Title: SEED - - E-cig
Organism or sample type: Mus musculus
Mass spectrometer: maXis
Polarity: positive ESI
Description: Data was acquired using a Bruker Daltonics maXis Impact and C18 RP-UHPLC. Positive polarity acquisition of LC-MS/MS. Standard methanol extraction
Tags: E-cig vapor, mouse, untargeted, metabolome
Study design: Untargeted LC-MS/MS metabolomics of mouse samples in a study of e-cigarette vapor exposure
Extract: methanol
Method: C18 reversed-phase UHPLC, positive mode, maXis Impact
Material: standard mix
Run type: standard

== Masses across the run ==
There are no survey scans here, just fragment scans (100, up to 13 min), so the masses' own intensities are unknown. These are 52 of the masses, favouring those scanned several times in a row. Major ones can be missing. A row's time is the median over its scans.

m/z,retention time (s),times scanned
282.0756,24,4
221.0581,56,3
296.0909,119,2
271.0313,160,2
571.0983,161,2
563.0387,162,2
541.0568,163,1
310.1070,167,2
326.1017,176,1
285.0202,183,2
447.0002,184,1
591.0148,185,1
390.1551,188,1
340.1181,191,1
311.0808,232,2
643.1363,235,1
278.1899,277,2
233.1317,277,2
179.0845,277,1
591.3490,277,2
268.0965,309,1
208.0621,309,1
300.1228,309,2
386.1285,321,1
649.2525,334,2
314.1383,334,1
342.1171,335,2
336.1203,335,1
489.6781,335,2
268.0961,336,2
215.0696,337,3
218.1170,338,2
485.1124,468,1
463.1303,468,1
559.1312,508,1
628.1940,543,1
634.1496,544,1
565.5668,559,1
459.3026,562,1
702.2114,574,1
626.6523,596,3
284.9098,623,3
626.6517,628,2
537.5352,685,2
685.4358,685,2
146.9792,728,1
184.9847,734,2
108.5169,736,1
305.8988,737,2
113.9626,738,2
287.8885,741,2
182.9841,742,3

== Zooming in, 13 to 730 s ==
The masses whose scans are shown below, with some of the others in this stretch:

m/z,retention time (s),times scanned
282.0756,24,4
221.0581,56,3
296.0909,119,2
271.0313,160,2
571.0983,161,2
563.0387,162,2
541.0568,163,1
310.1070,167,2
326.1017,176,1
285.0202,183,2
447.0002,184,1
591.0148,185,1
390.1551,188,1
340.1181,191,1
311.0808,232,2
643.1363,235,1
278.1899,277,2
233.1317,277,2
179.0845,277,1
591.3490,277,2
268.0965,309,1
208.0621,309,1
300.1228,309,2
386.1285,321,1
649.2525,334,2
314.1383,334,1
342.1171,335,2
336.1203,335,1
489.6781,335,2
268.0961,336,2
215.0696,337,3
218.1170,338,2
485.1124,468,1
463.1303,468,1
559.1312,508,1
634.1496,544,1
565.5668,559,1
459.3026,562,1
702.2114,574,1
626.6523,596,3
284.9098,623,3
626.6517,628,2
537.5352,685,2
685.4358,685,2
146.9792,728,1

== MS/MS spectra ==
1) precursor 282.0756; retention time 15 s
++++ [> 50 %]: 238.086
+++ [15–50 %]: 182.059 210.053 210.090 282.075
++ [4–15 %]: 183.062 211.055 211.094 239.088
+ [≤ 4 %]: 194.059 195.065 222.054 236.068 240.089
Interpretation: Best ion formula, uncertain: C16H12NO4+.
Fragment ions:
- 282.075 precursor
- 238.086 C15H12NO2+ (loss of CO2)
- 210.090 C14H12NO+ (loss of C2O3)
- 210.053 C13H8NO2+ (loss of C3H4O2)
- 182.059 C12H8NO+ (loss of C4H4O3)

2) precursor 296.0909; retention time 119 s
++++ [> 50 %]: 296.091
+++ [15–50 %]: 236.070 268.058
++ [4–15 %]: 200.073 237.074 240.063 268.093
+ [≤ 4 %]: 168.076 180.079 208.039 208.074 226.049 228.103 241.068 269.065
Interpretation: Best ion formula, uncertain: C17H14NO4+.
Fragment ions:
- 296.091 precursor
- 268.058 C15H10NO4+ (loss of C2H4)
- 240.063 C14H10NO3+ (loss of C3H4O)
- 236.070 C15H10NO2+ (loss of C2H4O2)
- 226.049 C13H8NO3+ (loss of C4H6O)
- 208.074 C14H10NO+ (loss of C3H4O3)
- 180.079 C13H10N+ (loss of C4H4O4)

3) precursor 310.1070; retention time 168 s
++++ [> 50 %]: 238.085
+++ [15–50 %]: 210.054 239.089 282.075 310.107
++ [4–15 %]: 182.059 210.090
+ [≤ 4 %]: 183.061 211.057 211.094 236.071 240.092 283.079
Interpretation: Best ion formula, uncertain: C18H16NO4+.
Fragment ions:
- 310.107 precursor
- 282.075 C16H12NO4+ (loss of C2H4)
- 238.085 C15H12NO2+ (loss of C3H4O2)
- 210.090 C14H12NO+ (loss of C4H4O3)
- 210.054 C13H8NO2+ (loss of C5H8O2)
- 182.059 C12H8NO+ (loss of C6H8O3)

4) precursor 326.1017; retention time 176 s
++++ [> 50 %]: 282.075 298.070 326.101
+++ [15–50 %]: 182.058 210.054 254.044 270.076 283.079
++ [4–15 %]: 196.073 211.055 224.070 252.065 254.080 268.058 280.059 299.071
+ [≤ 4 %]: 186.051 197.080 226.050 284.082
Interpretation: Likely formula C18H15NO5 ([M+H]+, ion C18H16NO5+).
Fragment ions:
- 326.101 precursor
- 298.070 C16H12NO5+ (loss of C2H4)
- 282.075 C16H12NO4+ (loss of C2H4O)
- 280.059 C16H10NO4+ (loss of C2H6O)
- 270.076 C15H12NO4+ (loss of C3H4O)
- 268.058 C15H10NO4+ (loss of C3H6O)
- 254.080 C15H12NO3+ (loss of C3H4O2)
- 254.044 C14H8NO4+ (loss of C4H8O)
- 252.065 C15H10NO3+ (loss of C3H6O2)
- 224.070 C14H10NO2+ (loss of C4H6O3)
- 210.054 C13H8NO2+ (loss of C5H8O3)
- 196.073 C13H10NO+ (loss of C5H6O4)
- 182.058 C12H8NO+ (loss of C6H8O4)

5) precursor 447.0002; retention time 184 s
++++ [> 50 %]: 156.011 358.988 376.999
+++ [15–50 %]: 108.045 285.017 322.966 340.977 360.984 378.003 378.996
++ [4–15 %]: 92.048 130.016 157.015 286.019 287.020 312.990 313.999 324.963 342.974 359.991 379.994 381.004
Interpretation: Likely metal adduct ion.

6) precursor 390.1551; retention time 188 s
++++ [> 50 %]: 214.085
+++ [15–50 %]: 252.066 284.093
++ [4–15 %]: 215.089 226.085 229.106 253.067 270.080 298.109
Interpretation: Likely formula C20H23NO7 ([M+H]+, ion C20H24NO7+).
Fragment ions:
- 229.106 C11H17O5+ (loss of C9H7NO2)
- 226.085 C14H12NO2+ (loss of C6H12O5)
- 214.085 C13H12NO2+ (loss of C7H12O5)

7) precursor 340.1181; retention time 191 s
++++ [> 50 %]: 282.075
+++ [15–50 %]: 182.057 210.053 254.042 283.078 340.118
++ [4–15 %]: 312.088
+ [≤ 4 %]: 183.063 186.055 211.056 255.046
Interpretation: Best ion formula, uncertain: C19H18NO5+.
Fragment ions:
- 340.118 precursor
- 282.075 C16H12NO4+ (loss of C3H6O)
- 254.042 C14H8NO4+ (loss of C5H10O)
- 210.053 C13H8NO2+ (loss of C6H10O3)

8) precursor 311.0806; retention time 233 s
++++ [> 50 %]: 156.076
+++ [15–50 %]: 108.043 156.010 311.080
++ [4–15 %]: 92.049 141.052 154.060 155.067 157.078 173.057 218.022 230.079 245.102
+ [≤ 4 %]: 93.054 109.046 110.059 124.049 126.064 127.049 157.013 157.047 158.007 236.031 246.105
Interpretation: Likely Sulfadimethoxine, COc1cc(NS(=O)(=O)c2ccc(N)cc2)nc(OC)n1 (C12H14N4O4S, [M+H]+).
Candidates for C12H14N4O4S [M+H]+, with the chance of each:
- Sulfadimethoxine, COc1cc(NS(=O)(=O)c2ccc(N)cc2)nc(OC)n1: 79%
- sulphamoprine, COc1cc(OC)nc(NS(=O)(=O)c2ccc(N)cc2)n1: 9%
- Sulfadoxine, COc1ncnc(NS(=O)(=O)c2ccc(N)cc2)c1OC: 5%
- not listed: 7%
Fragment ions:
- 311.080 precursor
- 245.102 C12H13N4O2+ (loss of H2O2S)
- 218.022 C6H8N3O4S+ (*S(=O)(=O)Nc1cc(OC)nc(OC)n1)
- 156.076 C6H10N3O2+ (*Nc1cc(OC)nc(OC)n1)
- 156.010 C6H6NO2S+ (*S(=O)(=O)c1ccc(N)cc1)
- 154.060 C6H8N3O2+ (*Nc1cc(OC)nc(OC)n1)
- 108.043 C6H6NO+
- 92.049 C6H6N+ (*c1ccc(N)cc1)

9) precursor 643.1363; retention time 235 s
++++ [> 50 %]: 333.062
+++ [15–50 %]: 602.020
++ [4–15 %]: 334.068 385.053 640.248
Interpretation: Appears at about the same time as scan 8, and together they fit one molecule, C12H14N4O4S, as [M+H]+ there and [2M+Na]+ here. The ion is then C24H28N8NaO8S2+.

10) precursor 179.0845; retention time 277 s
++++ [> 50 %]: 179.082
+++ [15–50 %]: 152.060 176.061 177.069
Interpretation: Composition C14H11+; not identified further.

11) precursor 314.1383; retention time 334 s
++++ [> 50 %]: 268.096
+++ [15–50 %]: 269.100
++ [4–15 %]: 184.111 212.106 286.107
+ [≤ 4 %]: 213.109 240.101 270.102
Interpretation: Likely Coumarin 314, CCOC(=O)c1cc2cc3c4c(c2oc1=O)CCCN4CCC3 (C18H19NO4, [M+H]+). Likely class: Coumarins and derivatives.
Candidates for C18H19NO4 [M+H]+, with the chance of each:
- Coumarin 314, CCOC(=O)c1cc2cc3c4c(c2oc1=O)CCCN4CCC3: 89%
- not listed: 11%
Fragment ions:
- 286.107 C16H16NO4+ (loss of C2H4)
- 268.096 C16H14NO3+ (loss of C2H6O)
- 212.106 C14H14NO+ (loss of C4H6O3)
- 184.111 C13H14N+ (loss of C5H6O4)

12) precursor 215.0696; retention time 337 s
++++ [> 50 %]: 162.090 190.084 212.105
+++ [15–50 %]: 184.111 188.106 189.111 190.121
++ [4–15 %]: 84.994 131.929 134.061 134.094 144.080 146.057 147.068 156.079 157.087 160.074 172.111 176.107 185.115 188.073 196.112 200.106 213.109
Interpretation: Likely calcium adduct ion: CaC8H14N3Na+.

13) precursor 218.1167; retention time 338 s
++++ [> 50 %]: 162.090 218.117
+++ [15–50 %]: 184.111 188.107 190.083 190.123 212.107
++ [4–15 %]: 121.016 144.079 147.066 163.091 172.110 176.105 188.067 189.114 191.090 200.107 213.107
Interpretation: [M+H]+ of C13H15NO2; best candidate, uncertain: O=Cc1cc2c3c(c1O)CCCN3CCC2.
Candidates for C13H15NO2 [M+H]+, with the chance of each:
- O=Cc1cc2c3c(c1O)CCCN3CCC2: 56%
- O=CC1(O)CCN2CCCc3cccc1c32: 5%
- O=CC1CCN2CCCc3c(O)ccc1c32: 4%
- not listed: 35%
Fragment ions:
- 218.117 precursor
- 200.107 C13H14NO+ (loss of H2O)
- 190.123 C12H16NO+ (loss of CO)
- 188.107 C12H14NO+ (loss of CH2O)
- 172.110 C12H14N+ (loss of CH2O2)
- 162.090 C10H12NO+ (loss of C3H4O)
- 144.079 C10H10N+ (loss of C3H6O2)

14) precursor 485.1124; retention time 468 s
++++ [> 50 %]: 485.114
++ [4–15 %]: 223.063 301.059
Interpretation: Composition C23H21F3N2NaO3S+; not identified further. Another ion of the same compound would help confirm this.

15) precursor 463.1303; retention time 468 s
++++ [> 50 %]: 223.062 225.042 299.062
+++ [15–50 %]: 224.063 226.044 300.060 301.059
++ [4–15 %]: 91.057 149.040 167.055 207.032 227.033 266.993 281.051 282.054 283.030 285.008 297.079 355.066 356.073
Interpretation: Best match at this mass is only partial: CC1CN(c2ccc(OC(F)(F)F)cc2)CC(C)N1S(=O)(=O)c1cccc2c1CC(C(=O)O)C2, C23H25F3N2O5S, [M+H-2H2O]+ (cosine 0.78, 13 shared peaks).

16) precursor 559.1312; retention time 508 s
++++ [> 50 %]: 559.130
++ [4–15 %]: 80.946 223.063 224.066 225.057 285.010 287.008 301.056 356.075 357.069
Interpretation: Likely siloxane background ion. A better scan would help confirm this.

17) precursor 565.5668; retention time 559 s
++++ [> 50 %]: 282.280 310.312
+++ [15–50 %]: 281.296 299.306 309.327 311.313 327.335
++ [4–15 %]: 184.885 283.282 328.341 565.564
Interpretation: Composition C36H73N2O2+; not identified further.
Fragment ions:
- 565.564 precursor
- 327.335 C20H43N2O+
- 309.327 C20H41N2+
- 299.306 C18H39N2O+
- 282.280 C18H36NO+
- 281.296 C18H37N2+

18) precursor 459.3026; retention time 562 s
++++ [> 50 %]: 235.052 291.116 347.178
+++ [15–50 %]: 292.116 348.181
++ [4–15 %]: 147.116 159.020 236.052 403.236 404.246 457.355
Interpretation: Likely formula C28H43O3P ([M+H]+, ion C28H44O3P+).

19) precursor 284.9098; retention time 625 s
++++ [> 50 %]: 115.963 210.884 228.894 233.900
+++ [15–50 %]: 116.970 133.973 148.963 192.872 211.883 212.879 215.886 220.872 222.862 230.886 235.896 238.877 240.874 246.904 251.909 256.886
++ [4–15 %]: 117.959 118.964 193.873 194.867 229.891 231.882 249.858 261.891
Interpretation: Likely inorganic or metal-containing ion.

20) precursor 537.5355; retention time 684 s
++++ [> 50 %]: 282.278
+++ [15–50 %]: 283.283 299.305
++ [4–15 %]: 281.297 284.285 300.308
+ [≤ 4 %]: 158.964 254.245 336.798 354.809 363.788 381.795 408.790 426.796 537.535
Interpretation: Tentatively N-[2-(hexadecanoylamino)ethyl]hexadecanamide, CCCCCCCCCCCCCCCC(=O)NCCNC(=O)CCCCCCCCCCCCCCC or a related isomer (C34H68N2O2, [M+H]+). Likely class: Fatty Acyls.
Fragment ions:
- 537.535 precursor
- 299.305 C18H39N2O+
- 282.278 C18H36NO+

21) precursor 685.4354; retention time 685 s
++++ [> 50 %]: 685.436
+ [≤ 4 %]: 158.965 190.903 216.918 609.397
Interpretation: Best ion formula, uncertain: C42H63NaO4P+. Another ion of the same compound would help confirm this.

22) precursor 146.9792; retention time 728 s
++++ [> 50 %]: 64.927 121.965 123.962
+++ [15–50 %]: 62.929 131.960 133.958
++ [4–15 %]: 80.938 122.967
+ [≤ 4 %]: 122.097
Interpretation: Likely inorganic or metal-containing ion.

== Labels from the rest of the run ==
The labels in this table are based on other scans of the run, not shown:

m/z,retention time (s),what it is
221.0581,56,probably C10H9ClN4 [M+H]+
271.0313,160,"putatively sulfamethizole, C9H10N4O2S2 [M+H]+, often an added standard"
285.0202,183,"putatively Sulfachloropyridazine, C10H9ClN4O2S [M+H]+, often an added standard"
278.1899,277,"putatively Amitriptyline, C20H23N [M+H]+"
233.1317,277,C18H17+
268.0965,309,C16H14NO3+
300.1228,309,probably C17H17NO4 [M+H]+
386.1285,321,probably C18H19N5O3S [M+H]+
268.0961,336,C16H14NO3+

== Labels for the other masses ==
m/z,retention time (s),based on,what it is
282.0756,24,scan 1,tentatively C16H12NO4+
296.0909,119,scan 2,tentatively C17H14NO4+
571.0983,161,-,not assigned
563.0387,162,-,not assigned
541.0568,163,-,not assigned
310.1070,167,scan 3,tentatively C18H16NO4+
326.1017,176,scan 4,probably C18H15NO5 [M+H]+
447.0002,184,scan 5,probably a metal adduct ion
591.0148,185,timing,"probably [2M+Na]+ of the molecule that gives 285.0202 (putatively Sulfachloropyridazine), often an added standard"
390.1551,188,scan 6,probably C20H23NO7 [M+H]+
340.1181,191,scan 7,tentatively C19H18NO5+
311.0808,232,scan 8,"likely Sulfadimethoxine, C12H14N4O4S [M+H]+, often an added standard"
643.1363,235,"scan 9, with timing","probably [2M+Na]+ of the molecule that gives 311.0808 (likely Sulfadimethoxine), often an added standard"
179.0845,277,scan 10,probably C14H11+
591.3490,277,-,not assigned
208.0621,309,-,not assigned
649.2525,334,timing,"probably [2M+Na]+ of the molecule that gives 314.1383 (likely Coumarin 314), usually a lab contaminant"
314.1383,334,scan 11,"likely Coumarin 314, C18H19NO4 [M+H]+, usually a lab contaminant"
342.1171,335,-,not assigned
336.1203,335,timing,"probably [M+Na]+ of the molecule that gives 314.1383 (likely Coumarin 314), usually a lab contaminant"
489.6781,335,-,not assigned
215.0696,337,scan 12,probably a calcium adduct ion
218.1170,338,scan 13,"tentatively O=Cc1cc2c3c(c1O)CCCN3CCC2, C13H15NO2 [M+H]+"
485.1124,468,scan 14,probably C23H21F3N2NaO3S+
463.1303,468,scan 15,not assigned
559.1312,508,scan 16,probably a siloxane background ion
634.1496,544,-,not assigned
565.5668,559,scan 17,C36H73N2O2+
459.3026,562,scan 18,probably C28H43O3P [M+H]+
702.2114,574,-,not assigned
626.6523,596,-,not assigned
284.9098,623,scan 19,probably an inorganic or metal-containing ion
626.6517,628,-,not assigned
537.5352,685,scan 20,"tentatively N-[2-(hexadecanoylamino)ethyl]hexadecanamide or an isomer, C34H68N2O2 [M+H]+, usually a lab contaminant"
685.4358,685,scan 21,tentatively C42H63NaO4P+
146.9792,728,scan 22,probably an inorganic or metal-containing ion

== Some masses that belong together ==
- At 183 s, 2 masses probably come from one molecule, putatively Sulfachloropyridazine (C10H9ClN4O2S), often an added standard: 285.0202 [M+H]+ and 591.0148 [2M+Na]+.
- At 232 s, 2 masses probably come from one molecule, likely Sulfadimethoxine (C12H14N4O4S), often an added standard: 311.0808 [M+H]+ and 643.1363 [2M+Na]+.
- At 334 s, 3 masses probably come from one molecule, likely Coumarin 314 (C18H19NO4), usually a lab contaminant: 314.1383 [M+H]+, 336.1203 [M+Na]+ and 649.2525 [2M+Na]+.